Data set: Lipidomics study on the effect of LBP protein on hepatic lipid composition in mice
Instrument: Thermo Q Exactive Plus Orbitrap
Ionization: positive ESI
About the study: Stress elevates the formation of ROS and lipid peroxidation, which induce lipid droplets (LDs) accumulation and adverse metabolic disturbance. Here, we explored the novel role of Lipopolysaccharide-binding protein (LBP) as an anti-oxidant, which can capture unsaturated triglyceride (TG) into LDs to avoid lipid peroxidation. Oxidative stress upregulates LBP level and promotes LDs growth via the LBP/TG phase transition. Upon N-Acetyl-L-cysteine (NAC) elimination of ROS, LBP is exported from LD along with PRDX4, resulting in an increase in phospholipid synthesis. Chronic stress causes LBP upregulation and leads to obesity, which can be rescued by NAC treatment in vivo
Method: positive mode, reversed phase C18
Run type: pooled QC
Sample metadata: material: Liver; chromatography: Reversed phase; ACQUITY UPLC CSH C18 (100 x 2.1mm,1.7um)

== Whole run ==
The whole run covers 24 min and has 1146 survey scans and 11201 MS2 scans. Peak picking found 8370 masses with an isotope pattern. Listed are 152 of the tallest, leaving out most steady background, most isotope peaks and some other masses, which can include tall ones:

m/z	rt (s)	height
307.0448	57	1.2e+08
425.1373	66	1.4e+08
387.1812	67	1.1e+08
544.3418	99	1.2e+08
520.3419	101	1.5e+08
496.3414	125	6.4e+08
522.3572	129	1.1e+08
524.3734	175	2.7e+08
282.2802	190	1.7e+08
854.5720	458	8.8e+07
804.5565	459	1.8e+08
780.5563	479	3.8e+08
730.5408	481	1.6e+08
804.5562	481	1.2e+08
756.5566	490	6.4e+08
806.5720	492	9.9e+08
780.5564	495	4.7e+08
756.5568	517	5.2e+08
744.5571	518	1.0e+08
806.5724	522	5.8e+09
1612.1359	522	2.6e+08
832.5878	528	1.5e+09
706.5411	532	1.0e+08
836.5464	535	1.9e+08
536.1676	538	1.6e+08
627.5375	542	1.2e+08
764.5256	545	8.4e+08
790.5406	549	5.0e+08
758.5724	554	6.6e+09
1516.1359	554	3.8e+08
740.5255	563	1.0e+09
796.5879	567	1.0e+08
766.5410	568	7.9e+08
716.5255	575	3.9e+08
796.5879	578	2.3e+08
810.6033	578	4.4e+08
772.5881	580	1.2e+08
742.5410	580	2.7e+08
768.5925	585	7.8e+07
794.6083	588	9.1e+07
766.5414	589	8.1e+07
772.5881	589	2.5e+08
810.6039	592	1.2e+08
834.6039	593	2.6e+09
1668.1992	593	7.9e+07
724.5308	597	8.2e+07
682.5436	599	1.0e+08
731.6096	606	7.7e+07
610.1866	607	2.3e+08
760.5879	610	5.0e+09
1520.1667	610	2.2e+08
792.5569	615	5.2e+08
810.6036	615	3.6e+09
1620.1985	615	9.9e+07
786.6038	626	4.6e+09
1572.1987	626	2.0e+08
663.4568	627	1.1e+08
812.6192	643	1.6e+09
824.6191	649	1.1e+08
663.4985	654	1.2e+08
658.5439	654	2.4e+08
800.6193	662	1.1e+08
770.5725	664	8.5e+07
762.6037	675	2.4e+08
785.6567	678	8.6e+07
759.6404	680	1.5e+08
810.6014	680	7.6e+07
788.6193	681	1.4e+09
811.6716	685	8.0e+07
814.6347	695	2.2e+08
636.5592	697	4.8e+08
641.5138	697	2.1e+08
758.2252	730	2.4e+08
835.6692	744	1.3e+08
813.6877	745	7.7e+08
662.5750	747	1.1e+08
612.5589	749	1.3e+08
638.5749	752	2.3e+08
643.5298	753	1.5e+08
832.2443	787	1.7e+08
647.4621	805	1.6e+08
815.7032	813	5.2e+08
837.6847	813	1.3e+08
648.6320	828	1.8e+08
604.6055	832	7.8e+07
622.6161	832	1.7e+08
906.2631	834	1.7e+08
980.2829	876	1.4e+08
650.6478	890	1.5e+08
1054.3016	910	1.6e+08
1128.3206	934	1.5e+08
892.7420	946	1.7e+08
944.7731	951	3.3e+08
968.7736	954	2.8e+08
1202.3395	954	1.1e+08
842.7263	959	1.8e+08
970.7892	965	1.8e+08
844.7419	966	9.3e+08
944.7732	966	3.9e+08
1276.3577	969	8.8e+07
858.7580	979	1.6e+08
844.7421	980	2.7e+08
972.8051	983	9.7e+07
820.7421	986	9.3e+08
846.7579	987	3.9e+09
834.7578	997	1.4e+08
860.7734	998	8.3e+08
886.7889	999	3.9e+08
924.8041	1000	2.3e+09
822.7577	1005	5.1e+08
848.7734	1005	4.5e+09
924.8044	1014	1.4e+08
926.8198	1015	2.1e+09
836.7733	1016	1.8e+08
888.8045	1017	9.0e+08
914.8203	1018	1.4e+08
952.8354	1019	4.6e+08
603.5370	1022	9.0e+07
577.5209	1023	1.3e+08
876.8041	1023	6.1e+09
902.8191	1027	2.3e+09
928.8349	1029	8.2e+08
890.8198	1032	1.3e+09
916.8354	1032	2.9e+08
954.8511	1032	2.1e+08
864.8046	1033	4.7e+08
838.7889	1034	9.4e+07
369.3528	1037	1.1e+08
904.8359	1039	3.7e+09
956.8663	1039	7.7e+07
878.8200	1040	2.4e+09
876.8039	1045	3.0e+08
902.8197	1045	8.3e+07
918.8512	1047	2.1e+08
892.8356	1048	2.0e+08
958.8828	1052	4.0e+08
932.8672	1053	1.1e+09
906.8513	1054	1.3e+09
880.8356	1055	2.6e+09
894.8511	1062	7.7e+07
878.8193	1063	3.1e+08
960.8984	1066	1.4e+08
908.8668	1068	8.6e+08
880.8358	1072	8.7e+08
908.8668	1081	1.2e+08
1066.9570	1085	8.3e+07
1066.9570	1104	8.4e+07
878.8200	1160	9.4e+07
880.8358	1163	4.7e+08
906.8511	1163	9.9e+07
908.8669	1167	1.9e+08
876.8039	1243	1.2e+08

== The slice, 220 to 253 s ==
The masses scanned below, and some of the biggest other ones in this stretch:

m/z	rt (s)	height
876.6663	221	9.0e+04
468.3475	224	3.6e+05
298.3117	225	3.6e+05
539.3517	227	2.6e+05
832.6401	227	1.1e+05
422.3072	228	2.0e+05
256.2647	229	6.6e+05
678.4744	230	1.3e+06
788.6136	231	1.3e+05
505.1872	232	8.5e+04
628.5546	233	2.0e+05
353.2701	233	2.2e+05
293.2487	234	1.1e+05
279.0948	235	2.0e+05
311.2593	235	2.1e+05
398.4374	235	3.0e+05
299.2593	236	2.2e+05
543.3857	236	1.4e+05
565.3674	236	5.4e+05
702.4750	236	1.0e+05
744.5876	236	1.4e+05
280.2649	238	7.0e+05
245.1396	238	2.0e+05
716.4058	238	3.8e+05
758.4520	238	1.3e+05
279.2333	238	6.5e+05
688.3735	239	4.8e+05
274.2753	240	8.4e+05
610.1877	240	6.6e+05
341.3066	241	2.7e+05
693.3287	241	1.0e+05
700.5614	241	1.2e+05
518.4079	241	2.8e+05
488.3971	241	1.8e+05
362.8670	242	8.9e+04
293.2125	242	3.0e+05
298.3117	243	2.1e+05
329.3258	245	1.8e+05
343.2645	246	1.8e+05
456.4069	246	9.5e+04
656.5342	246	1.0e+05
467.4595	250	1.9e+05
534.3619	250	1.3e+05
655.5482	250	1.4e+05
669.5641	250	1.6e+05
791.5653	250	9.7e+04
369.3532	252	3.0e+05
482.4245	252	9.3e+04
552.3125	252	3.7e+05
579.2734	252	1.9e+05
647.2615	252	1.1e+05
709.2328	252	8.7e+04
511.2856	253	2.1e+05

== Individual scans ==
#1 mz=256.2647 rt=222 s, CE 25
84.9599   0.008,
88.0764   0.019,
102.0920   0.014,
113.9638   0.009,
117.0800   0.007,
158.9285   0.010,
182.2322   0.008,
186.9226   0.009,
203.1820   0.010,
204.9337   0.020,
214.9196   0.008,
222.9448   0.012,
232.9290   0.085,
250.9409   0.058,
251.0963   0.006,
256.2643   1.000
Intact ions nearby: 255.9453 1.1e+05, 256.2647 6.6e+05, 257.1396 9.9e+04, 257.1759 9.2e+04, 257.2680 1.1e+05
Best ion formula, uncertain: C16H34NO+. A better scan would help confirm this.

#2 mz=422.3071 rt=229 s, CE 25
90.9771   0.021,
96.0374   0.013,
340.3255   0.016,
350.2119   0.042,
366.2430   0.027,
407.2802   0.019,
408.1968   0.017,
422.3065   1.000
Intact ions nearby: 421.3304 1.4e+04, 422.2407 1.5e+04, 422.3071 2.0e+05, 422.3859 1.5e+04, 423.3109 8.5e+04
Best ion formula, uncertain: C28H40NO2+. A better scan would help confirm this.

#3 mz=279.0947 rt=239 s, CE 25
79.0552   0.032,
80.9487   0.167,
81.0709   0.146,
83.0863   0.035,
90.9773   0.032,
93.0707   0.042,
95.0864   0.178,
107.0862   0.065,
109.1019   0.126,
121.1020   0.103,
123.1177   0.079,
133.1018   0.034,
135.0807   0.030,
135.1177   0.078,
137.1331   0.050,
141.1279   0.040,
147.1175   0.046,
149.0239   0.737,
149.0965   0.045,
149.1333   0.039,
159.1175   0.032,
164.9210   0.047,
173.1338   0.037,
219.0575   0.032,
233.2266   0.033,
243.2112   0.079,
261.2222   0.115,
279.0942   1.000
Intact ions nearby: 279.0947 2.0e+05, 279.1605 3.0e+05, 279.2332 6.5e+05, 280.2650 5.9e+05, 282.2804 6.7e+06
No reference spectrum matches. Formula: undetermined. Low-mass fragments fit 95.0864 C7H11+, 93.0707 C7H9+, 81.0709 C6H9+. The spectrum may be mixed.

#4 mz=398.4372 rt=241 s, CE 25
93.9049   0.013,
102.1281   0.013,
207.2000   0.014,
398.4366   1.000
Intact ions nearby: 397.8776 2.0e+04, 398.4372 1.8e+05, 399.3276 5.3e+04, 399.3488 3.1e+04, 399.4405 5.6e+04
Best ion formula, uncertain: C26H56NO+.

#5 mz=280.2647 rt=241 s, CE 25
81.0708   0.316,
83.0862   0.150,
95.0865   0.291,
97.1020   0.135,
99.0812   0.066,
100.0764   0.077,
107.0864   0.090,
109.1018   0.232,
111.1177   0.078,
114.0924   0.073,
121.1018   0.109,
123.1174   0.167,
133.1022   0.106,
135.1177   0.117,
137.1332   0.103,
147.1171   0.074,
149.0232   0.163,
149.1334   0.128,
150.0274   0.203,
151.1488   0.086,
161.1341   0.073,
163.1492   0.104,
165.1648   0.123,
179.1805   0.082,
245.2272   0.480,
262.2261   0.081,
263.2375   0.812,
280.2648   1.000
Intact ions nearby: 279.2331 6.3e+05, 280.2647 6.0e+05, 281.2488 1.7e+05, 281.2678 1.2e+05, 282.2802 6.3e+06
Ion formula C18H34NO+; adduct and structure open.
Fragment ions: 280.2648 C18H34NO+ (precursor); 179.1805 C13H23+; 165.1648 C12H21+; 163.1492 C12H19+; 151.1488 C11H19+; 149.1334 C11H17+; 147.1171 C11H15+; 137.1332 C10H17+; 135.1177 C10H15+; 133.1022 C10H13+; 123.1174 C9H15+; 121.1018 C9H13+; 114.0924 C6H12NO+; 111.1177 C8H15+; 109.1018 C8H13+; 107.0864 C8H11+; 100.0764 C5H10NO+; 99.0812 C6H11O+; 97.1020 C7H13+; 95.0865 C7H11+; 83.0862 C6H11+; 81.0708 C6H9+

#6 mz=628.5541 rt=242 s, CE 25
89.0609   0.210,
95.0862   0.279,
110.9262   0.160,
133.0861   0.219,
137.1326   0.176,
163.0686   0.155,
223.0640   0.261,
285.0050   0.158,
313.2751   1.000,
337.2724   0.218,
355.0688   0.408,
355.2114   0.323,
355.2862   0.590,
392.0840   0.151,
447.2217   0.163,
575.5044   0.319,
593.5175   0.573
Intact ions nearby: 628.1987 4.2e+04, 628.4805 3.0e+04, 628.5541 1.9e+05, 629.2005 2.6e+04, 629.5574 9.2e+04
Likely formula C37H70O6 ([M+NH4]+, ion C37H74NO6+). A better scan would help confirm this.
Fragment ions: 593.5175 C37H69O5+ loss of H2O + NH3; 355.2862 C21H39O4+; 313.2751 C19H37O3+; 137.1326 C10H17+; 95.0862 C7H11+

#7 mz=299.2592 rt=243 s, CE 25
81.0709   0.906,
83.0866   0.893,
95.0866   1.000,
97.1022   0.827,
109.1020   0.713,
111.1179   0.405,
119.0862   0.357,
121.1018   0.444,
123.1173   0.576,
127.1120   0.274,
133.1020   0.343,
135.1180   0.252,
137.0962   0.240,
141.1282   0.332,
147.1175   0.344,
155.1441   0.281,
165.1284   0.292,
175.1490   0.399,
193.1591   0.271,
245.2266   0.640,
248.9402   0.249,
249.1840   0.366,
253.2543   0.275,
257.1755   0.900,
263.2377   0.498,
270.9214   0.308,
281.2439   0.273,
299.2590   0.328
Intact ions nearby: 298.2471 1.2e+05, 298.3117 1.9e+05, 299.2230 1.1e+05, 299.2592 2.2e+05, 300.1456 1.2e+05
Likely formula C18H34O3 ([M+H]+, ion C18H35O3+). The spectrum may be mixed.
Ranked candidates for C18H34O3 [M+H]+: FA 18:1+1O, CCCCCCCCC1OC1CCCCCCCC(=O)O (11%); 10-Oxooctadecanoic acid, CCCCCCCCC(=O)CCCCCCCCC(=O)O (5%); 12-Oxooctadecanoic acid, CCCCCCC(=O)CCCCCCCCCCC(=O)O (4%); not listed (80%)
Fragment ions: 299.2590 C18H35O3+ (precursor); 253.2543 C17H33O+ loss of CH2O2; 155.1441 C10H19O+; 147.1175 C11H15+; 141.1282 C9H17O+; 135.1180 C10H15+; 133.1020 C10H13+; 127.1120 C8H15O+; 123.1173 C9H15+; 121.1018 C9H13+; 119.0862 C9H11+; 111.1179 C8H15+; 109.1020 C8H13+; 97.1022 C7H13+; 95.0866 C7H11+; 83.0866 C6H11+; 81.0709 C6H9+

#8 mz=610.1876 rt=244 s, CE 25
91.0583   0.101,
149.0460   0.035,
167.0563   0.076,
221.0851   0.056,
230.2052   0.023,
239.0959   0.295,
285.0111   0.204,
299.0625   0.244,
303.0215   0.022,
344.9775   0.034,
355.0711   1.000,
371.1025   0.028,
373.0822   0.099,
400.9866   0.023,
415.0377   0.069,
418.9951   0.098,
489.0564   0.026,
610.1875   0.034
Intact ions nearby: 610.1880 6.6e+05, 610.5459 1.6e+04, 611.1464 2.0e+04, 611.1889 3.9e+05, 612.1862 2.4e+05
Reads as siloxane background ion.

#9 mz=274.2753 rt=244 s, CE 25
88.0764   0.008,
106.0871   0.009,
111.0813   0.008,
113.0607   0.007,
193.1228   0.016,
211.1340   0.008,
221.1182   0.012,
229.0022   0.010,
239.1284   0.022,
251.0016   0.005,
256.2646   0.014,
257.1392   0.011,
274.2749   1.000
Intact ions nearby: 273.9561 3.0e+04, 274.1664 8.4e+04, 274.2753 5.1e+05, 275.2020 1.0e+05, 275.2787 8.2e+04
Best ion formula, uncertain: C16H36NO2+.

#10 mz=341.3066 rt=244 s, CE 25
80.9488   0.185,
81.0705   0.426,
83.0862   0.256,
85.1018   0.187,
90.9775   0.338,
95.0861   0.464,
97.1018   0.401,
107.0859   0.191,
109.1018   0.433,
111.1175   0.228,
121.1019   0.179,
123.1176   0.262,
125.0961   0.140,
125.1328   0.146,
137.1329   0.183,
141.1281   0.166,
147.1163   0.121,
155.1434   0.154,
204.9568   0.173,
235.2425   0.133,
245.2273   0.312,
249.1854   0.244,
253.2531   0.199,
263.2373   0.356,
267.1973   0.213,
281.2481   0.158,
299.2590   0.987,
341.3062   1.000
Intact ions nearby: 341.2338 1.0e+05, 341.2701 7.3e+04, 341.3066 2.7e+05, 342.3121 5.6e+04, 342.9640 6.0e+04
Likely formula C21H40O3 ([M+H]+, ion C21H41O3+). The spectrum may be mixed.
Fragment ions: 341.3062 C21H41O3+ (precursor); 245.2273 C18H29+; 155.1434 C10H19O+; 141.1281 C9H17O+; 137.1329 C10H17+; 125.1328 C9H17+; 125.0961 C8H13O+; 123.1176 C9H15+; 121.1019 C9H13+; 111.1175 C8H15+; 109.1018 C8H13+; 107.0859 C8H11+; 97.1018 C7H13+; 95.0861 C7H11+; 85.1018 C6H13+; 83.0862 C6H11+; 81.0705 C6H9+

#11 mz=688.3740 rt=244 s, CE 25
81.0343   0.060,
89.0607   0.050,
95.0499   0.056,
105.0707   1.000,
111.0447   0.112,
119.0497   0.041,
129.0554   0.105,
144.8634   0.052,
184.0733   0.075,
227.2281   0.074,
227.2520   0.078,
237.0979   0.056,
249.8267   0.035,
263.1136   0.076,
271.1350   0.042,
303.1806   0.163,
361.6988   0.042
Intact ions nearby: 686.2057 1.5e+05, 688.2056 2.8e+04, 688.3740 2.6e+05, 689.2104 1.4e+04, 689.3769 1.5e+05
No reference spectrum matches. Formula: undetermined. Low-mass fragments fit 111.0447 C6H7O2+, 105.0707 C8H9+, 95.0499 C6H7O+, 89.0607 C4H9O2+, 81.0343 C5H5O+.

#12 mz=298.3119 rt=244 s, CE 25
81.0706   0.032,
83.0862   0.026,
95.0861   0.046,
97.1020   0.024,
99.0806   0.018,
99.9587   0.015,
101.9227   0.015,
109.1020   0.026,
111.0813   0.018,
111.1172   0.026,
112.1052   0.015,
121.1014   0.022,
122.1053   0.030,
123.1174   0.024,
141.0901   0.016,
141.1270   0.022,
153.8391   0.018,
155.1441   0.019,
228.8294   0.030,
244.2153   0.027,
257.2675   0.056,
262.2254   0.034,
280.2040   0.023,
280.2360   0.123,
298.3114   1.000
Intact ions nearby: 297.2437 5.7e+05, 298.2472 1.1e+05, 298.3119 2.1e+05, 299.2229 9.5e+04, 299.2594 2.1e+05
Best ion formula, uncertain: C19H40NO+. The spectrum may be mixed.

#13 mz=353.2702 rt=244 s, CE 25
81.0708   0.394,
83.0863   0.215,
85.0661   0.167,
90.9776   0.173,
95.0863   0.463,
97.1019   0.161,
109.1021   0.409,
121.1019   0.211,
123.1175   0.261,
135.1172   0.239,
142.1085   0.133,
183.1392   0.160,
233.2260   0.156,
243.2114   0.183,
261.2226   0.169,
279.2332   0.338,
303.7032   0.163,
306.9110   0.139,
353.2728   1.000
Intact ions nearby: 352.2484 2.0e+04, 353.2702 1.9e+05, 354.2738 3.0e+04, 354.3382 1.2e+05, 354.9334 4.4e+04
Tentatively the lipid MG 18:3 (C21H36O4, [M+H]+).
Fragment ions: 353.2728 C21H37O4+ (precursor); 279.2332 C18H31O2+ loss of C3H6O2; 261.2226 C18H29O+ loss of C3H8O3; 183.1392 C11H19O2+; 135.1172 C10H15+; 123.1175 C9H15+; 121.1019 C9H13+; 109.1021 C8H13+; 97.1019 C7H13+; 95.0863 C7H11+; 85.0661 C5H9O+; 83.0863 C6H11+; 81.0708 C6H9+

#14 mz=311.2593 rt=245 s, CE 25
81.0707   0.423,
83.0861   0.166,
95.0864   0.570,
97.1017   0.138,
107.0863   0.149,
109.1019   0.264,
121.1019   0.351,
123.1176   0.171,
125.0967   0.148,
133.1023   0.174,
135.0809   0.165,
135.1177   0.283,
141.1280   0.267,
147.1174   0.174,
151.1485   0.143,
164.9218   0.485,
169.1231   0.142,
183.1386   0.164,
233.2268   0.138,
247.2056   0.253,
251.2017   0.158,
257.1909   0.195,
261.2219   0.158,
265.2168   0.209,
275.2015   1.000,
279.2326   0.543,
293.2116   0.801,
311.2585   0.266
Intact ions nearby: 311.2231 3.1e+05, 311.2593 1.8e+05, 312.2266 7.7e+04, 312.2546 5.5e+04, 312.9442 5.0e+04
Best ion formula, uncertain: C19H35O3+. The call may need more than this one scan. The spectrum may be mixed.
Fragment ions: 311.2585 C19H35O3+ (precursor); 251.2017 C16H27O2+ loss of C3H8O; 183.1386 C11H19O2+; 169.1231 C10H17O2+; 151.1485 C11H19+; 147.1174 C11H15+; 141.1280 C9H17O+; 135.1177 C10H15+; 135.0809 C9H11O+; 133.1023 C10H13+; 125.0967 C8H13O+; 123.1176 C9H15+; 121.1019 C9H13+; 109.1019 C8H13+; 107.0863 C8H11+; 97.1017 C7H13+; 95.0864 C7H11+; 83.0861 C6H11+; 81.0707 C6H9+

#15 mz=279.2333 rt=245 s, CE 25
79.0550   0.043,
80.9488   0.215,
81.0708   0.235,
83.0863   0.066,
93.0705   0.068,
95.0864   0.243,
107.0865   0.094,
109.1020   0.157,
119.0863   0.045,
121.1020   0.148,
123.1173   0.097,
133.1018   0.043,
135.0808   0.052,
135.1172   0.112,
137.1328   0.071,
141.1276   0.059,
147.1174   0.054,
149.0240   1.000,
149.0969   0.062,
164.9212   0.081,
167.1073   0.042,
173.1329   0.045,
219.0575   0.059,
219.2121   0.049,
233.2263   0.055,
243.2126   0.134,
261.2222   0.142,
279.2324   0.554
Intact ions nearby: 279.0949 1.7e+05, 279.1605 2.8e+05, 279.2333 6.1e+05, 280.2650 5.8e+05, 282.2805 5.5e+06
Ion formula C18H31O2+; adduct and structure open. The spectrum may be mixed.

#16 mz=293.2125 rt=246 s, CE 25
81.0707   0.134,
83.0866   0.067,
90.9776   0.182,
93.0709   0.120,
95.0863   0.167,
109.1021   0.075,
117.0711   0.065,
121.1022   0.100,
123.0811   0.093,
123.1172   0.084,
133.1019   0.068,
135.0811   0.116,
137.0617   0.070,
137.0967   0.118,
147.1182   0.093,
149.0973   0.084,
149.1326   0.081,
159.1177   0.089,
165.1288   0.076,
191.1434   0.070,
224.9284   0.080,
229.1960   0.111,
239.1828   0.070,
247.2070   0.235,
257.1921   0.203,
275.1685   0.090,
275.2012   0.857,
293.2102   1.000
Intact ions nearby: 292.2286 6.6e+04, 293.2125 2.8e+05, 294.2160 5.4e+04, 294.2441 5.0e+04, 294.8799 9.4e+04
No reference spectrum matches. Formula: undetermined. Mass differences fit 2 H2O to 257.1921, CH2O2 to 247.2070, CH2O2 + H2O to 229.1960. Low-mass fragments fit 165.1288 C11H17O+, 159.1177 C12H15+, 149.0973 C10H13O+, 147.1182 C11H15+, 133.1019 C10H13+, 123.1172 C9H15+, 121.1022 C9H13+, 117.0711 C9H9+, 109.1021 C8H13+, 95.0863 C7H11+, 93.0709 C7H9+, 83.0866 C6H11+, 81.0707 C6H9+.

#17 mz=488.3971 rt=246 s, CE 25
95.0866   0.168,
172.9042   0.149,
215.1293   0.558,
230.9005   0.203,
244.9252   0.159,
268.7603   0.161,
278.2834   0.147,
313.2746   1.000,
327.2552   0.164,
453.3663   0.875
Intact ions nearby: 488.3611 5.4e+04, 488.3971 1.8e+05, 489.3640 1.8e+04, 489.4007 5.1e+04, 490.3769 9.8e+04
Ion formula C27H54NO6+; adduct and structure open. A better scan would help confirm this.

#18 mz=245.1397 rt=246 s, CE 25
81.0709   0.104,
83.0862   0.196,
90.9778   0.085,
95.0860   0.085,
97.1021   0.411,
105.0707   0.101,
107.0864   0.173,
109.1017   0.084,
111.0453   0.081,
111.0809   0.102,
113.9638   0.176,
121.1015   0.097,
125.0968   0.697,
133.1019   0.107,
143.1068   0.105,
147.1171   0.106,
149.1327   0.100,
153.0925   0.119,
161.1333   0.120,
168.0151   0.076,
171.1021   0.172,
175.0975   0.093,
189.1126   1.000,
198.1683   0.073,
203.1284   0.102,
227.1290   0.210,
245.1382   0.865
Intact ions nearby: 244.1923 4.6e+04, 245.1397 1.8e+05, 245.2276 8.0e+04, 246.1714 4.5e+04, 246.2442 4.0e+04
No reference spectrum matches. Formula: undetermined. Low-mass fragments fit 153.0925 C9H13O2+, 121.1015 C9H13+, 111.0453 C6H7O2+, 109.1017 C8H13+, 107.0864 C8H11+, 97.1021 C7H13+, 95.0860 C7H11+, 83.0862 C6H11+, 81.0709 C6H9+. The spectrum may be mixed.

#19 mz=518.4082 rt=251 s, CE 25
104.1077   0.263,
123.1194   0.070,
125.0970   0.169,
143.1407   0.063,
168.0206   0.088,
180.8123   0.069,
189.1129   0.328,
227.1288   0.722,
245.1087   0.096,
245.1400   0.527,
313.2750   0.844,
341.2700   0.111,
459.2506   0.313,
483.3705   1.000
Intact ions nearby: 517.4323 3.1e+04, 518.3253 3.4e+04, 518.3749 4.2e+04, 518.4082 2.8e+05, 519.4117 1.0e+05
Ion formula C28H56NO7+; adduct and structure open. Class: Glycerolipids.
Fragment ions: 483.3705 C28H51O6+ loss of H2O + NH3; 341.2700 C20H37O4+; 313.2750 C19H37O3+; 245.1400 C12H21O5+; 227.1288 C12H19O4+; 189.1129 C9H17O4+; 125.0970 C8H13O+

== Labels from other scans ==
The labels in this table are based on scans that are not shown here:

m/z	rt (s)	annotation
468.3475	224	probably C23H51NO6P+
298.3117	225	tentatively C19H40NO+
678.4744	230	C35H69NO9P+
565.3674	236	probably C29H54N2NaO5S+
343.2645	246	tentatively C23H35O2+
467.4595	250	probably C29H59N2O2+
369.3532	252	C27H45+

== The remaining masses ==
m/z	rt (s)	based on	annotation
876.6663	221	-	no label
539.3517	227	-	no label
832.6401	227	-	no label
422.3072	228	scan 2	tentatively C28H40NO2+
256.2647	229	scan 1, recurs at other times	tentatively C16H34NO+ (perhaps background, or a peak's tail)
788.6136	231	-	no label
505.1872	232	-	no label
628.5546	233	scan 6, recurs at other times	probably C37H70O6 [M+NH4]+ (perhaps background, or a peak's tail)
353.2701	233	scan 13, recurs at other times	tentatively MG 18:3, C21H36O4 [M+H]+ (perhaps background, or a peak's tail)
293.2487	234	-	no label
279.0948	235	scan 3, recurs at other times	no label (perhaps background, or a peak's tail)
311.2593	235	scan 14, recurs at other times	tentatively C19H35O3+ (the spectrum may be mixed) (perhaps background, or a peak's tail)
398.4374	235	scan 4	tentatively C26H56NO+
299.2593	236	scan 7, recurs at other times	probably C18H34O3 [M+H]+ (the spectrum may be mixed) (perhaps background, or a peak's tail)
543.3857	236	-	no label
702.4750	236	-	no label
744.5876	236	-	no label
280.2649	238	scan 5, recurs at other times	C18H34NO+ (perhaps background, or a peak's tail)
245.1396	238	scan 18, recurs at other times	no label (perhaps background, or a peak's tail)
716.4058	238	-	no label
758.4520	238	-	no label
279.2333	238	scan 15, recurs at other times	probably C18H31O2+ (the spectrum may be mixed) (perhaps background, or a peak's tail)
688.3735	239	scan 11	no label
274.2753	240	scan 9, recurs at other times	tentatively C16H36NO2+ (perhaps background, or a peak's tail)
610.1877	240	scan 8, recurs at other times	probably a siloxane background ion (perhaps background, or a peak's tail)
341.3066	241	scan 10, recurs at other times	probably C21H40O3 [M+H]+ (the spectrum may be mixed) (perhaps background, or a peak's tail)
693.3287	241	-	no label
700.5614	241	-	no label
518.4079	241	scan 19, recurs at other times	C28H56NO7+ (perhaps background, or a peak's tail)
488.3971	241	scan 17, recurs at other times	probably C27H54NO6+ (perhaps background, or a peak's tail)
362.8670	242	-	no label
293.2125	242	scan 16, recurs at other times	no label (perhaps background, or a peak's tail)
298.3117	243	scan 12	tentatively C19H40NO+ (the spectrum may be mixed)
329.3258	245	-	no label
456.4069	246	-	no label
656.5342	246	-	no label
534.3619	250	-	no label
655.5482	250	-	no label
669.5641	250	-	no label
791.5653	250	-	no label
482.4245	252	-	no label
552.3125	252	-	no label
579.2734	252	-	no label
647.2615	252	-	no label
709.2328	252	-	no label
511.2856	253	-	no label